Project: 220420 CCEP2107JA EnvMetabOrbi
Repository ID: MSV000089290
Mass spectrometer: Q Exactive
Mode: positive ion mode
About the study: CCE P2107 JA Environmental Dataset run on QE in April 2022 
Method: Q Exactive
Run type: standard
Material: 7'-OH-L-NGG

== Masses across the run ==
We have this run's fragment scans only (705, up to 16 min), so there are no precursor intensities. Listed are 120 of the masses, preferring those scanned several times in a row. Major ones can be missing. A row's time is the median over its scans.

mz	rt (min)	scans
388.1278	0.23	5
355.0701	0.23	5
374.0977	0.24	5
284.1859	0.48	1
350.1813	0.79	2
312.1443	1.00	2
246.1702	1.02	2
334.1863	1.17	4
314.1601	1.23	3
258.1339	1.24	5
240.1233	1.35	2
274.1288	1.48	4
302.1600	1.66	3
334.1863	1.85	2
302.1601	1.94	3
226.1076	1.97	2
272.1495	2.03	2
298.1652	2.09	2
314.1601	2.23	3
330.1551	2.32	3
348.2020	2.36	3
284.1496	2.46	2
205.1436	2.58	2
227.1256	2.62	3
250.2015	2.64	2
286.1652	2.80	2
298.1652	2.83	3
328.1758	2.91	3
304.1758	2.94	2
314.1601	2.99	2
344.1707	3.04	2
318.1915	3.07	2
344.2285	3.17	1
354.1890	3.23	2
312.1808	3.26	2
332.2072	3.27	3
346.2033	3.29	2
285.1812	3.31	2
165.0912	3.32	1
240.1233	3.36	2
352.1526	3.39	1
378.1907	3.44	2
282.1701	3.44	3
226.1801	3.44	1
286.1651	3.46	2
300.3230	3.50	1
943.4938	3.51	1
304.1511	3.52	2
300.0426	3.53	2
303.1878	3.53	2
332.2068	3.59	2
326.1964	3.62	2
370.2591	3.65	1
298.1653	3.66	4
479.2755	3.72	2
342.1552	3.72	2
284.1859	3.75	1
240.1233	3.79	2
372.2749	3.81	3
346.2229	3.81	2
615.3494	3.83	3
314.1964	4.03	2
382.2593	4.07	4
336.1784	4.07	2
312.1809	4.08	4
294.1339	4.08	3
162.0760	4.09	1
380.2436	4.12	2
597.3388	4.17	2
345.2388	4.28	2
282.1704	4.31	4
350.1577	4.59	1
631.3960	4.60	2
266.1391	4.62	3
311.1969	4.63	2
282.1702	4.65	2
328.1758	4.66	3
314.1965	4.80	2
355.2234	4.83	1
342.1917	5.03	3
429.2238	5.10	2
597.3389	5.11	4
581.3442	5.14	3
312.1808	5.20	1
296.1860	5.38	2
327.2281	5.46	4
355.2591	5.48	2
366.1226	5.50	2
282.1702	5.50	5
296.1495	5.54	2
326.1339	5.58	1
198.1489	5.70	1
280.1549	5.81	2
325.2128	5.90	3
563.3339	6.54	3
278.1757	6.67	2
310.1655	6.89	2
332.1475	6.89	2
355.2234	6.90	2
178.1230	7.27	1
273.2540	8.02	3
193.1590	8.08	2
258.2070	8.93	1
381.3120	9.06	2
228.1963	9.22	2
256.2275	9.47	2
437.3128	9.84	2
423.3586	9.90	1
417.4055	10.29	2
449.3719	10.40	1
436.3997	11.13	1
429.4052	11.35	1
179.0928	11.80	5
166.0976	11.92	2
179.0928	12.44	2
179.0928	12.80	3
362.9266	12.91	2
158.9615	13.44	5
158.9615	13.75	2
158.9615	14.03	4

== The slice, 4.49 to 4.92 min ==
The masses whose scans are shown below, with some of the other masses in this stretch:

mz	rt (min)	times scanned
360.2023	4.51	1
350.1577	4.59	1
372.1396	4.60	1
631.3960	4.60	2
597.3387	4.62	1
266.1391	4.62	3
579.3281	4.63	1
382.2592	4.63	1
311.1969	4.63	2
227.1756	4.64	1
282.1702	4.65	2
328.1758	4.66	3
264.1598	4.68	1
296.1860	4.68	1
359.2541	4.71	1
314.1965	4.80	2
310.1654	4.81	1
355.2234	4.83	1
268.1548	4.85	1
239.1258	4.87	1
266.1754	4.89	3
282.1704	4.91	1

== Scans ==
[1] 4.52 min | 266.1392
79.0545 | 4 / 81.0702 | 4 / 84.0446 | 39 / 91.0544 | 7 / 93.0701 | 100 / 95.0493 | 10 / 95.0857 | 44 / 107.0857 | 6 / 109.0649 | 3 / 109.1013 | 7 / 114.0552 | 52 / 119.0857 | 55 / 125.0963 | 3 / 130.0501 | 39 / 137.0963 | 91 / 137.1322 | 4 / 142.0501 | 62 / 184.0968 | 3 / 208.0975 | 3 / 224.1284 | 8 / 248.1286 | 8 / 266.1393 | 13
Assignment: The ion is C14H20NO4+. Class: Carboxylic acids and derivatives.
Peak assignments:
- 79.0545 = C6H7+ loss of C8H13NO4
- 84.0446 = C4H6NO+ loss of C10H14O3
- 91.0544 = C7H7+ loss of C7H13NO4
- 93.0701 = C7H9+ loss of C7H11NO4
- 95.0493 = C6H7O+ loss of C8H13NO3
- 95.0857 = C7H11+ loss of C7H9NO4
- 107.0857 = C8H11+ loss of C6H9NO4
- 109.1013 = C8H13+ loss of C6H7NO4
- 114.0552 = C5H8NO2+ loss of C9H12O2
- 119.0857 = C9H11+ loss of C5H9NO4
- 137.0963 = C9H13O+ loss of C5H7NO3
- 142.0501 = C6H8NO3+ loss of C8H12O
- 224.1284 = C12H18NO3+ loss of C2H2O
- 248.1286 = C14H18NO3+ loss of H2O
- 266.1393 = C14H20NO4+ precursor

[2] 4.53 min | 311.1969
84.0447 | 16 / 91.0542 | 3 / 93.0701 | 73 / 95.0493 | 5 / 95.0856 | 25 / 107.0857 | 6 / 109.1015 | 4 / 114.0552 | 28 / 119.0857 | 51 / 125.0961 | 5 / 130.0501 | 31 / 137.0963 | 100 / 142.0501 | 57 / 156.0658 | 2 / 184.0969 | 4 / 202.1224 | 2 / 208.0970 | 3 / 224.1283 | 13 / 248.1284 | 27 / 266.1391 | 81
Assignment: Best ion formula, uncertain: C16H27N2O4+.
Peak assignments:
- 84.0447 = C4H6NO+
- 93.0701 = C7H9+
- 95.0493 = C6H7O+
- 95.0856 = C7H11+
- 107.0857 = C8H11+
- 109.1015 = C8H13+
- 114.0552 = C5H8NO2+ loss of C11H19NO2
- 119.0857 = C9H11+ loss of C7H16N2O4
- 125.0961 = C8H13O+ loss of C8H14N2O3
- 137.0963 = C9H13O+ loss of C7H14N2O3
- 142.0501 = C6H8NO3+ loss of C10H19NO
- 224.1283 = C12H18NO3+ loss of C4H9NO
- 248.1284 = C14H18NO3+
- 266.1391 = C14H20NO4+ loss of C2H7N

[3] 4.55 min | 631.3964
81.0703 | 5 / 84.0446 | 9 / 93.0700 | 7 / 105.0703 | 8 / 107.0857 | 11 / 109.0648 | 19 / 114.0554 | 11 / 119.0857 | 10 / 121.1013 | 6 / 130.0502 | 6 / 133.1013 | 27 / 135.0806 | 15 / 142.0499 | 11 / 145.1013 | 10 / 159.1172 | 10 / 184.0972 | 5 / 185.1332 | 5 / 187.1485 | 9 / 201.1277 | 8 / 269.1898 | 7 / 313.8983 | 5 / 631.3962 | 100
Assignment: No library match. Formula candidates: C35H55N2O8+, score 0.14. Small ions: 159.1172 C12H15+, 145.1013 C11H13+, 142.0499 C6H8NO3+, 135.0806 C9H11O+, 133.1013 C10H13+, 121.1013 C9H13+, 119.0857 C9H11+, 114.0554 C5H8NO2+, 109.0648 C7H9O+, 107.0857 C8H11+, 105.0703 C8H9+, 93.0700 C7H9+, 84.0446 C4H6NO+, 81.0703 C6H9+.

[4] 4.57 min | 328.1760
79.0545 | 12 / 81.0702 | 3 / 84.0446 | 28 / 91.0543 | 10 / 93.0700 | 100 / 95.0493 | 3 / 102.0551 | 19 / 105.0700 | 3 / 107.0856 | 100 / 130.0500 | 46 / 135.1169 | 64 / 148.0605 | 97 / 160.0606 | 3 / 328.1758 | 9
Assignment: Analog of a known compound (CC(=CCNC(CCC(=O)O)C(=O)O)CCC=C(C)C(=O)O); mass difference +14.0157, +CH2. That gives C16H25NO6 ([M+H]+). Probably one more CH2 (methylated form or homolog); the site is not known. The scaffold is a hypothesis.
Peak assignments:
- 79.0545 = C6H7+
- 81.0702 = C6H9+
- 84.0446 = C4H6NO+
- 91.0543 = C7H7+
- 93.0700 = C7H9+
- 95.0493 = C6H7O+
- 102.0551 = C4H8NO2+
- 105.0700 = C8H9+
- 107.0856 = C8H11+
- 135.1169 = C10H15+ loss of C6H11NO6
- 148.0605 = C5H10NO4+ loss of C11H16O2
- 328.1758 = C16H26NO6+ precursor

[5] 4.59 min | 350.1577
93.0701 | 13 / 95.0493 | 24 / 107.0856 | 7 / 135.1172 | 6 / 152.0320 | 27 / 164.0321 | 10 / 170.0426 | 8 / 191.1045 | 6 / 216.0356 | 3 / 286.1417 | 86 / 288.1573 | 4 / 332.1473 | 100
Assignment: Appears at about the same time as scan 4, and the two masses fit one molecule, C16H25NO6, as [M+H]+ there and [M+Na]+ here. So this ion is probably C16H25NNaO6+.
Peak assignments:
- 93.0701 = C7H9+
- 95.0493 = C6H7O+
- 107.0856 = C8H11+
- 135.1172 = C10H15+
- 152.0320 = C5H7NNaO3+ loss of C11H18O3
- 164.0321 = C6H7NNaO3+ loss of C10H18O3
- 170.0426 = C5H9NNaO4+ loss of C11H16O2
- 191.1045 = C10H16NaO2+ loss of C6H9NO4
- 286.1417 = C15H21NNaO3+ loss of CH2O2 + H2O
- 332.1473 = C16H23NNaO5+ loss of H2O

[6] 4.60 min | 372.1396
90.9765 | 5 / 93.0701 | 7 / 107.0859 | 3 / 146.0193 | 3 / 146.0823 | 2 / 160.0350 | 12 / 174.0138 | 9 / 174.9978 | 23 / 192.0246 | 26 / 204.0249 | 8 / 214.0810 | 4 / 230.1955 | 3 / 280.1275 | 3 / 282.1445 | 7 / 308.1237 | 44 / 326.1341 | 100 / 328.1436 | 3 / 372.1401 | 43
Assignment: Elutes with scan 4, and the two masses fit one molecule, C16H25NO6, as [M+H]+ there and [M+2Na-H]+ here. Without that clue: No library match. Formula candidates: C18H27ClNO3S+, score 0.16; C11H28NNaO9P+, score 0.16. Mass differences fit CH2O2 to 326.1341, CH2O2 + H2O to 308.1237. Small ions: 93.0701 C7H9+.

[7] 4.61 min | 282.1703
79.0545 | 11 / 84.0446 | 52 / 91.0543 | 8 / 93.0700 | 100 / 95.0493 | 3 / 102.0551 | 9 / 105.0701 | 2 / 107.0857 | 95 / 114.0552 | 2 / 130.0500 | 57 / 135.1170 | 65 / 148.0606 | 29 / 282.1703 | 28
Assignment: The ion is C15H24NO4+.
Peak assignments:
- 79.0545 = C6H7+
- 84.0446 = C4H6NO+ loss of C11H18O3
- 91.0543 = C7H7+ loss of C8H17NO4
- 93.0700 = C7H9+ loss of C8H15NO4
- 102.0551 = C4H8NO2+ loss of C11H16O2
- 107.0857 = C8H11+ loss of C7H13NO4
- 135.1170 = C10H15+ loss of C5H9NO4
- 148.0606 = C5H10NO4+ loss of C10H14
- 282.1703 = C15H24NO4+ precursor

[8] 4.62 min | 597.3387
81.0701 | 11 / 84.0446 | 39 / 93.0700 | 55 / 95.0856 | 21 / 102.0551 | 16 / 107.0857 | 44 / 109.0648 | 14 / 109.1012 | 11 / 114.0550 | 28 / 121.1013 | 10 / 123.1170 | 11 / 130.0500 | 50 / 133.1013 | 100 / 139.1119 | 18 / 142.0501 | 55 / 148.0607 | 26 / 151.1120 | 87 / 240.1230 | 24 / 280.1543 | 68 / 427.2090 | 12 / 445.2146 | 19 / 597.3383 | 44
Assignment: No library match. Formula candidates: C30H49N2O10+, score 0.71. If C30H49N2O10+: fragment formulas: 427.2090 C20H31N2O8+, 280.1543 C15H22NO4+, 240.1230 C12H18NO4+, 151.1120 C10H15O+, 148.0607 C5H10NO4+, 142.0501 C6H8NO3+, 139.1119 C9H15O+, 133.1013 C10H13+, 123.1170 C9H15+, 121.1013 C9H13+, 114.0550 C5H8NO2+, 109.1012 C8H13+, 109.0648 C7H9O+, 107.0857 C8H11+, 102.0551 C4H8NO2+, 95.0856 C7H11+, 93.0700 C7H9+, 84.0446 C4H6NO+, 81.0701 C6H9+.

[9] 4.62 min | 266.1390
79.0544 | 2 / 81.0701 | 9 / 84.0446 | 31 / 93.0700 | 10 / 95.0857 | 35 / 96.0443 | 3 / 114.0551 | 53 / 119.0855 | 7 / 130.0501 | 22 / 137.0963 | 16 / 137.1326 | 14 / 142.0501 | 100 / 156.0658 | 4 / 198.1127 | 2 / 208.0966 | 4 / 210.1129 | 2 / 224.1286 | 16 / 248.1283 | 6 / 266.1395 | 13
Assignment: The ion is C14H20NO4+.
Peak assignments:
- 81.0701 = C6H9+ loss of C8H11NO4
- 84.0446 = C4H6NO+ loss of C10H14O3
- 93.0700 = C7H9+ loss of C7H11NO4
- 95.0857 = C7H11+ loss of C7H9NO4
- 114.0551 = C5H8NO2+ loss of C9H12O2
- 119.0855 = C9H11+ loss of C5H9NO4
- 137.0963 = C9H13O+ loss of C5H7NO3
- 137.1326 = C10H17+ loss of C4H3NO4
- 142.0501 = C6H8NO3+ loss of C8H12O
- 208.0966 = C11H14NO3+ loss of C3H6O
- 224.1286 = C12H18NO3+ loss of C2H2O
- 248.1283 = C14H18NO3+ loss of H2O
- 266.1395 = C14H20NO4+ precursor

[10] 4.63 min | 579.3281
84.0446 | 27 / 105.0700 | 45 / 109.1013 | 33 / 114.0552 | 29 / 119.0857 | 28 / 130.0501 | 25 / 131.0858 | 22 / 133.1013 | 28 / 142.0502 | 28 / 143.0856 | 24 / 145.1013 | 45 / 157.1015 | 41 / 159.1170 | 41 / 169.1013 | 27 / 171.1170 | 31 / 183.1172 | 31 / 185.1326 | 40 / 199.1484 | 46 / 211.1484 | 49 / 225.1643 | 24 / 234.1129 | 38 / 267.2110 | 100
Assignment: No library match. Formula candidates: C30H47N2O9+, score 0.57. If C30H47N2O9+: assigned ions: 267.2110 C20H27+, 234.1129 C13H16NO3+, 225.1643 C17H21+, 211.1484 C16H19+, 199.1484 C15H19+, 185.1326 C14H17+, 183.1172 C14H15+, 171.1170 C13H15+, 169.1013 C13H13+, 159.1170 C12H15+, 157.1015 C12H13+, 145.1013 C11H13+, 143.0856 C11H11+, 142.0502 C6H8NO3+, 133.1013 C10H13+, 131.0858 C10H11+, 119.0857 C9H11+, 114.0552 C5H8NO2+, 109.1013 C8H13+, 105.0700 C8H9+, 84.0446 C4H6NO+.

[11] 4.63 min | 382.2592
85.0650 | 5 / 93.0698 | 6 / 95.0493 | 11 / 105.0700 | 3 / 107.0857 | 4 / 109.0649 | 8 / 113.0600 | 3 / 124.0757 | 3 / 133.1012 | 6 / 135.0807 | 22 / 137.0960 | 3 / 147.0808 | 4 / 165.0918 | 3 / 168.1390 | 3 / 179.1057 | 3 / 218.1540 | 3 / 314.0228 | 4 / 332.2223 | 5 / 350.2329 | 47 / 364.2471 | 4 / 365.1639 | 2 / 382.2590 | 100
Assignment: C21H36NO5+; most likely C21H35NO5 as [M+H]+. No structure assigned.
Peak assignments:
- 85.0650 = C5H9O+
- 93.0698 = C7H9+
- 95.0493 = C6H7O+
- 105.0700 = C8H9+
- 107.0857 = C8H11+
- 109.0649 = C7H9O+
- 113.0600 = C6H9O2+
- 124.0757 = C7H10NO+
- 133.1012 = C10H13+
- 135.0807 = C9H11O+
- 137.0960 = C9H13O+
- 147.0808 = C10H11O+
- 165.0918 = C10H13O2+
- 168.1390 = C10H18NO+
- 218.1540 = C14H20NO+ loss of C7H16O4
- 332.2223 = C20H30NO3+
- 350.2329 = C20H32NO4+ loss of CH4O
- 382.2590 = C21H36NO5+ precursor

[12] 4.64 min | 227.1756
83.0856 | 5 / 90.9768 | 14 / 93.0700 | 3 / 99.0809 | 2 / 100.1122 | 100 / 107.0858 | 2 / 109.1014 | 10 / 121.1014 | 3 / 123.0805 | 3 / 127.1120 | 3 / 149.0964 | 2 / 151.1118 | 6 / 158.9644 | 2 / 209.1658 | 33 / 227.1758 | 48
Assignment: The ion is C12H23N2O2+.
Peak assignments:
- 83.0856 = C6H11+ loss of C6H12N2O2
- 100.1122 = C6H14N+ loss of C6H9NO2
- 109.1014 = C8H13+ loss of C4H10N2O2
- 151.1118 = C10H15O+ loss of C2H8N2O
- 209.1658 = C12H21N2O+ loss of H2O
- 227.1758 = C12H23N2O2+ precursor

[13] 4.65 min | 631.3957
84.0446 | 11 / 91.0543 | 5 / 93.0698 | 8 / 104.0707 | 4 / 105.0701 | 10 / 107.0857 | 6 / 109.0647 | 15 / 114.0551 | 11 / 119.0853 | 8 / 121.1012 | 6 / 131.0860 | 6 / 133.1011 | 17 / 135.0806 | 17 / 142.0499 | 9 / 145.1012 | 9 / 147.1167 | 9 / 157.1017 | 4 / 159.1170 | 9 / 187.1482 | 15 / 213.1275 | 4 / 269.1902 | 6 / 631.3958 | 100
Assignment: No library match. Formula candidates: C35H55N2O8+, score 0.52. If C35H55N2O8+: assigned ions: 269.1902 C19H25O+, 213.1275 C15H17O+, 187.1482 C14H19+, 159.1170 C12H15+, 157.1017 C12H13+, 147.1167 C11H15+, 145.1012 C11H13+, 142.0499 C6H8NO3+, 135.0806 C9H11O+, 133.1011 C10H13+, 131.0860 C10H11+, 121.1012 C9H13+, 119.0853 C9H11+, 114.0551 C5H8NO2+, 109.0647 C7H9O+, 107.0857 C8H11+, 105.0701 C8H9+, 104.0707 C4H10NO2+, 93.0698 C7H9+, 91.0543 C7H7+, 84.0446 C4H6NO+.

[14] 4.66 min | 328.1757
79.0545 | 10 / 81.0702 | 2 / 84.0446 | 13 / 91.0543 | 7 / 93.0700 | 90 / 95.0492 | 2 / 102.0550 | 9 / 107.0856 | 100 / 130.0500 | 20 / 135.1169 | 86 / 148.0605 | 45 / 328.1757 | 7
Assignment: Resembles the [M+H]+ spectrum of a known compound (CC(=CCNC(CCC(=O)O)C(=O)O)CCC=C(C)C(=O)O, m/z 314.1598); the precursor differs by +CH2. Likely C16H25NO6, observed as [M+H]+. Reads as one more CH2 (methylated form or homolog). The formula is firmer than the structure.
Peak assignments:
- 79.0545 = C6H7+
- 81.0702 = C6H9+
- 84.0446 = C4H6NO+
- 91.0543 = C7H7+
- 93.0700 = C7H9+
- 95.0492 = C6H7O+
- 102.0550 = C4H8NO2+
- 107.0856 = C8H11+
- 135.1169 = C10H15+ loss of C6H11NO6
- 148.0605 = C5H10NO4+ loss of C11H16O2
- 328.1757 = C16H26NO6+ precursor

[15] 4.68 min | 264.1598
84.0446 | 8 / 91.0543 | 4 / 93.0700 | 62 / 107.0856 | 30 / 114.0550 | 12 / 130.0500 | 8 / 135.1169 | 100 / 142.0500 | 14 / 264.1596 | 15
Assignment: Level 3: related to the [M+H]+ ion of a known compound, CC1=C(CN2CCCC2C(=O)O)C(C)(C)CC=C1, with +O -H2 (+13.9793 Da). So [M+H]+ of C15H21NO3. The link is tentative.
Peak assignments:
- 84.0446 = C4H6NO+ loss of C11H16O2
- 93.0700 = C7H9+ loss of C8H13NO3
- 107.0856 = C8H11+ loss of C7H11NO3
- 114.0550 = C5H8NO2+ loss of C10H14O
- 135.1169 = C10H15+ loss of C5H7NO3
- 142.0500 = C6H8NO3+ loss of C9H14
- 264.1596 = C15H22NO3+ precursor

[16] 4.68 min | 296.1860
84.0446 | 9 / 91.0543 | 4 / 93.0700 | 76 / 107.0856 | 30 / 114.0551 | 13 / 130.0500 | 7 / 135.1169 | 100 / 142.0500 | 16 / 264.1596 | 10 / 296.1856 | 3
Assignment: The ion is C16H26NO4+.
Peak assignments:
- 84.0446 = C4H6NO+
- 91.0543 = C7H7+
- 93.0700 = C7H9+
- 107.0856 = C8H11+ loss of C8H15NO4
- 114.0551 = C5H8NO2+ loss of C11H18O2
- 135.1169 = C10H15+ loss of C6H11NO4
- 142.0500 = C6H8NO3+ loss of C10H18O
- 264.1596 = C15H22NO3+ loss of CH4O
- 296.1856 = C16H26NO4+ precursor

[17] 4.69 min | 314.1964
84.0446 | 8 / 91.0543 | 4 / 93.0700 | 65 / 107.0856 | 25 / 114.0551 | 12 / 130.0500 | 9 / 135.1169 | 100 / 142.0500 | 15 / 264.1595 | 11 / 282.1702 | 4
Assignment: C16H28NO5+; most likely C16H27NO5 as [M+H]+. No structure assigned.
Peak assignments:
- 84.0446 = C4H6NO+
- 93.0700 = C7H9+
- 107.0856 = C8H11+
- 114.0551 = C5H8NO2+
- 135.1169 = C10H15+ loss of C6H13NO5
- 142.0500 = C6H8NO3+ loss of C10H20O2
- 264.1595 = C15H22NO3+

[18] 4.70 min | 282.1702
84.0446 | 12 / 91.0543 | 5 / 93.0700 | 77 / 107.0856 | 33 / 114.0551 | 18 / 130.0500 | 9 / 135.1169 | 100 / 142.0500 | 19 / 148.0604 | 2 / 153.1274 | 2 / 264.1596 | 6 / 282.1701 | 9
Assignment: The ion is C15H24NO4+.
Peak assignments:
- 84.0446 = C4H6NO+ loss of C11H18O3
- 91.0543 = C7H7+ loss of C8H17NO4
- 93.0700 = C7H9+ loss of C8H15NO4
- 107.0856 = C8H11+ loss of C7H13NO4
- 114.0551 = C5H8NO2+ loss of C10H16O2
- 135.1169 = C10H15+ loss of C5H9NO4
- 142.0500 = C6H8NO3+ loss of C9H16O
- 264.1596 = C15H22NO3+ loss of H2O
- 282.1701 = C15H24NO4+ precursor

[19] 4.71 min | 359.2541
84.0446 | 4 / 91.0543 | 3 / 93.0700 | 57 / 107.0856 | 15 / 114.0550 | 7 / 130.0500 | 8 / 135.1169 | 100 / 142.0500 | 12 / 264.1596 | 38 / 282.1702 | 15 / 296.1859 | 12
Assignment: Best formula C18H34N2O5 as [M+H]+; not identified further.
Peak assignments:
- 84.0446 = C4H6NO+
- 93.0700 = C7H9+
- 107.0856 = C8H11+
- 114.0550 = C5H8NO2+
- 135.1169 = C10H15+
- 142.0500 = C6H8NO3+
- 264.1596 = C15H22NO3+
- 282.1702 = C15H24NO4+
- 296.1859 = C16H26NO4+

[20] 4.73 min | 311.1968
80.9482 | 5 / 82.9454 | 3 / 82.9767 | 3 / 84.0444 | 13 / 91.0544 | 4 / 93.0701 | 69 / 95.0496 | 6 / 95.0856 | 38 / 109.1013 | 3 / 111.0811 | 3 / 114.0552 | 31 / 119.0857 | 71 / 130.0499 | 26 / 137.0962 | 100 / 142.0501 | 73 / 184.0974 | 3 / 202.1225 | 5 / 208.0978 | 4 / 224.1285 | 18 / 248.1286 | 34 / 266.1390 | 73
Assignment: Best ion formula, uncertain: C16H27N2O4+.
Peak assignments:
- 84.0444 = C4H6NO+
- 91.0544 = C7H7+
- 93.0701 = C7H9+
- 95.0496 = C6H7O+
- 95.0856 = C7H11+
- 114.0552 = C5H8NO2+ loss of C11H19NO2
- 119.0857 = C9H11+ loss of C7H16N2O4
- 137.0962 = C9H13O+ loss of C7H14N2O3
- 142.0501 = C6H8NO3+ loss of C10H19NO
- 202.1225 = C13H16NO+
- 208.0978 = C11H14NO3+ loss of C5H13NO
- 224.1285 = C12H18NO3+ loss of C4H9NO
- 248.1286 = C14H18NO3+
- 266.1390 = C14H20NO4+ loss of C2H7N

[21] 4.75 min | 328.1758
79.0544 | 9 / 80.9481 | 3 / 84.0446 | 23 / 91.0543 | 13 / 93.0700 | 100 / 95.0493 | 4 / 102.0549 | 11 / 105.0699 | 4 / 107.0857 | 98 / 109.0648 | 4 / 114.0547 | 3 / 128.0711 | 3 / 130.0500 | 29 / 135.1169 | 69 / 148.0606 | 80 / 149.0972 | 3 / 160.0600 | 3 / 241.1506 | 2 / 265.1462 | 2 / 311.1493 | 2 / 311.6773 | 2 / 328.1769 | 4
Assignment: The ion is C16H26NO6+.
Peak assignments:
- 79.0544 = C6H7+
- 84.0446 = C4H6NO+
- 91.0543 = C7H7+
- 93.0700 = C7H9+
- 95.0493 = C6H7O+
- 102.0549 = C4H8NO2+
- 105.0699 = C8H9+
- 107.0857 = C8H11+
- 135.1169 = C10H15+ loss of C6H11NO6
- 148.0606 = C5H10NO4+ loss of C11H16O2
- 328.1769 = C16H26NO6+ precursor

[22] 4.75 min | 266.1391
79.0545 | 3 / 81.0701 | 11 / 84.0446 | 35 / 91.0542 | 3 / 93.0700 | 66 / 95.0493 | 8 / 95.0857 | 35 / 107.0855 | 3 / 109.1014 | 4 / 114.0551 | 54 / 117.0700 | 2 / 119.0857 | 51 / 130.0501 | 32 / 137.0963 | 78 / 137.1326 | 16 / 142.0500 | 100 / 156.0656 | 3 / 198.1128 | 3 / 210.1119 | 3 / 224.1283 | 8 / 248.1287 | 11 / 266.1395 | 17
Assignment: The ion is C14H20NO4+. Class: Carboxylic acids and derivatives.
Peak assignments:
- 81.0701 = C6H9+ loss of C8H11NO4
- 84.0446 = C4H6NO+ loss of C10H14O3
- 93.0700 = C7H9+ loss of C7H11NO4
- 95.0493 = C6H7O+ loss of C8H13NO3
- 95.0857 = C7H11+ loss of C7H9NO4
- 109.1014 = C8H13+ loss of C6H7NO4
- 114.0551 = C5H8NO2+ loss of C9H12O2
- 119.0857 = C9H11+ loss of C5H9NO4
- 137.0963 = C9H13O+ loss of C5H7NO3
- 137.1326 = C10H17+ loss of C4H3NO4
- 142.0500 = C6H8NO3+ loss of C8H12O
- 224.1283 = C12H18NO3+ loss of C2H2O
- 248.1287 = C14H18NO3+ loss of H2O
- 266.1395 = C14H20NO4+ precursor

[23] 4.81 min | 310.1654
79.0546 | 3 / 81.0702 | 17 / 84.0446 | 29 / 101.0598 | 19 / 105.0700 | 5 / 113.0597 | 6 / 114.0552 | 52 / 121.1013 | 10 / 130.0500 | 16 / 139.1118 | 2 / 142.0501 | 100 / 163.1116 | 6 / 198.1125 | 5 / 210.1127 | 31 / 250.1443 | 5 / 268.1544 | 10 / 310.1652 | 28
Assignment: The ion is C16H24NO5+.
Peak assignments:
- 81.0702 = C6H9+
- 84.0446 = C4H6NO+
- 101.0598 = C5H9O2+
- 105.0700 = C8H9+
- 113.0597 = C6H9O2+ loss of C10H15NO3
- 114.0552 = C5H8NO2+ loss of C11H16O3
- 121.1013 = C9H13+ loss of C7H11NO5
- 142.0501 = C6H8NO3+ loss of C10H16O2
- 163.1116 = C11H15O+ loss of C5H9NO4
- 198.1125 = C10H16NO3+ loss of C6H8O2
- 210.1127 = C11H16NO3+ loss of C5H8O2
- 250.1443 = C14H20NO3+ loss of C2H4O2
- 268.1544 = C14H22NO4+ loss of C2H2O
- 310.1652 = C16H24NO5+ precursor

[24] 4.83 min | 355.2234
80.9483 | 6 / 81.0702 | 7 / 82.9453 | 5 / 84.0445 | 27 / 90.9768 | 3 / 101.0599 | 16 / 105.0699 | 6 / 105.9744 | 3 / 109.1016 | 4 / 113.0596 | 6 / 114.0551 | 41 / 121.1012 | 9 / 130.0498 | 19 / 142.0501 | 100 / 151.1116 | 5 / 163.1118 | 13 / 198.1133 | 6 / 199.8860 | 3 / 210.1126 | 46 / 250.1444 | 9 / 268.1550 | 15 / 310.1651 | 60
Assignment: Best ion formula, uncertain: C18H31N2O5+. Another ion of the same compound would help confirm this.
Peak assignments:
- 81.0702 = C6H9+
- 84.0445 = C4H6NO+
- 101.0599 = C5H9O2+
- 105.0699 = C8H9+
- 113.0596 = C6H9O2+
- 114.0551 = C5H8NO2+
- 121.1012 = C9H13+
- 142.0501 = C6H8NO3+
- 151.1116 = C10H15O+
- 163.1118 = C11H15O+ loss of C7H16N2O4
- 198.1133 = C10H16NO3+ loss of C8H15NO2
- 210.1126 = C11H16NO3+ loss of C7H15NO2
- 250.1444 = C14H20NO3+ loss of C4H11NO2
- 268.1550 = C14H22NO4+ loss of C4H9NO
- 310.1651 = C16H24NO5+ loss of C2H7N

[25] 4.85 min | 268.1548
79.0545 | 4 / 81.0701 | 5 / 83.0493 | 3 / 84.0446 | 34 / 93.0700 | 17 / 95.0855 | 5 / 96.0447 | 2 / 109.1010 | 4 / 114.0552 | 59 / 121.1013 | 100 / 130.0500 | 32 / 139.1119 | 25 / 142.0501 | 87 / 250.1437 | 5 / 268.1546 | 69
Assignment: The ion is C14H22NO4+.
Peak assignments:
- 81.0701 = C6H9+ loss of C8H13NO4
- 84.0446 = C4H6NO+ loss of C10H16O3
- 93.0700 = C7H9+ loss of C7H13NO4
- 95.0855 = C7H11+ loss of C7H11NO4
- 109.1010 = C8H13+ loss of C6H9NO4
- 114.0552 = C5H8NO2+ loss of C9H14O2
- 121.1013 = C9H13+ loss of C5H9NO4
- 139.1119 = C9H15O+ loss of C5H7NO3
- 142.0501 = C6H8NO3+ loss of C8H14O
- 250.1437 = C14H20NO3+ loss of H2O
- 268.1546 = C14H22NO4+ precursor

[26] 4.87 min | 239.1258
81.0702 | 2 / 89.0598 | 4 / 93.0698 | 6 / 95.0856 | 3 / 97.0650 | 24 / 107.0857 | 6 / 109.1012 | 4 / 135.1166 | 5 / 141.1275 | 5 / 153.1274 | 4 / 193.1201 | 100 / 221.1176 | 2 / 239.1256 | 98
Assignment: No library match. Formula candidates: C11H20NaO4+, score 0.14. Mass differences fit CH2O2 to 193.1201. Small ions: 141.1275 C9H17O+, 135.1166 C10H15+, 97.0650 C6H9O+, 93.0698 C7H9+.

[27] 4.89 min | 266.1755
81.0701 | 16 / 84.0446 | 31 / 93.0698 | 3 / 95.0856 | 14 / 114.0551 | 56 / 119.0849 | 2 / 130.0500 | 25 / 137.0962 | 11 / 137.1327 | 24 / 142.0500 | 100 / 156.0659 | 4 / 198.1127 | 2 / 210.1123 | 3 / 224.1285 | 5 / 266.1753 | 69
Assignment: C15H24NO3+; most likely C15H23NO3 as [M+H]+. No structure assigned.
Structure candidates, most likely first:
- CC(C)=CCCC(C)=CCN1C(=O)CCC1C(=O)O as [M+H]+ (in silico), p=16%
- N-geranyl-L-glutamic acid, CC(C)=CCCC(C)=CCNC(CCC(=O)O)C(=O)O as [M+H-H2O]+, p=9%
- CC(C)=CCCC(C)=CCN1CC(C(=O)O)CC1=O as [M+H]+, p=4%
- none of these, p=71%
Peak assignments:
- 81.0701 = C6H9+ loss of C9H15NO3
- 84.0446 = C4H6NO+ loss of C11H18O2
- 95.0856 = C7H11+ loss of C8H13NO3
- 114.0551 = C5H8NO2+ loss of C10H16O
- 137.0962 = C9H13O+ loss of C6H11NO2
- 137.1327 = C10H17+ loss of C5H7NO3
- 142.0500 = C6H8NO3+ loss of C9H16
- 156.0659 = C7H10NO3+ loss of C8H14
- 224.1285 = C12H18NO3+ loss of C3H6
- 266.1753 = C15H24NO3+ precursor

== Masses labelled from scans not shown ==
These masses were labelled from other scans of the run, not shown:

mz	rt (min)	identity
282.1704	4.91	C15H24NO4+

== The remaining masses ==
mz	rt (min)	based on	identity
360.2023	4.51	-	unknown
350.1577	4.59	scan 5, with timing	probably [M+Na]+ of the molecule that gives 328.1758 (C16H25NO6)
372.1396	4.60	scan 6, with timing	probably [M+2Na-H]+ of the molecule that gives 328.1758 (C16H25NO6)
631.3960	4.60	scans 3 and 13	unknown
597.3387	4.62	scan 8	unknown
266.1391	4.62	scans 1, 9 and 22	C14H20NO4+
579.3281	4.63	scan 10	unknown
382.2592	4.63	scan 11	probably C21H35NO5 [M+H]+
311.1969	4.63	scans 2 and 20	tentatively C16H27N2O4+
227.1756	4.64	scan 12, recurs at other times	C12H23N2O2+ (perhaps background, or a peak's tail)
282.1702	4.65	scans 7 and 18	C15H24NO4+
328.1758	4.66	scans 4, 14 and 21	probably C16H25NO6 [M+H]+
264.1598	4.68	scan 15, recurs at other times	probably C15H21NO3 [M+H]+ (perhaps background, or a peak's tail)
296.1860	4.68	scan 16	C16H26NO4+
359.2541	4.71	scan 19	probably C18H34N2O5 [M+H]+
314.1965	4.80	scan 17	probably C16H27NO5 [M+H]+
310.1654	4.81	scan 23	C16H24NO5+
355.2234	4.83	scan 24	tentatively C18H31N2O5+
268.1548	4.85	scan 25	C14H22NO4+
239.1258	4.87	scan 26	unknown
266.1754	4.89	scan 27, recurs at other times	probably C15H23NO3 [M+H]+ (perhaps background, or a peak's tail)

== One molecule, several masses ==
- At 4.66 min, 3 masses probably come from one molecule, C16H25NO6: 328.1758 [M+H]+, 350.1577 [M+Na]+ and 372.1396 [M+2Na-H]+.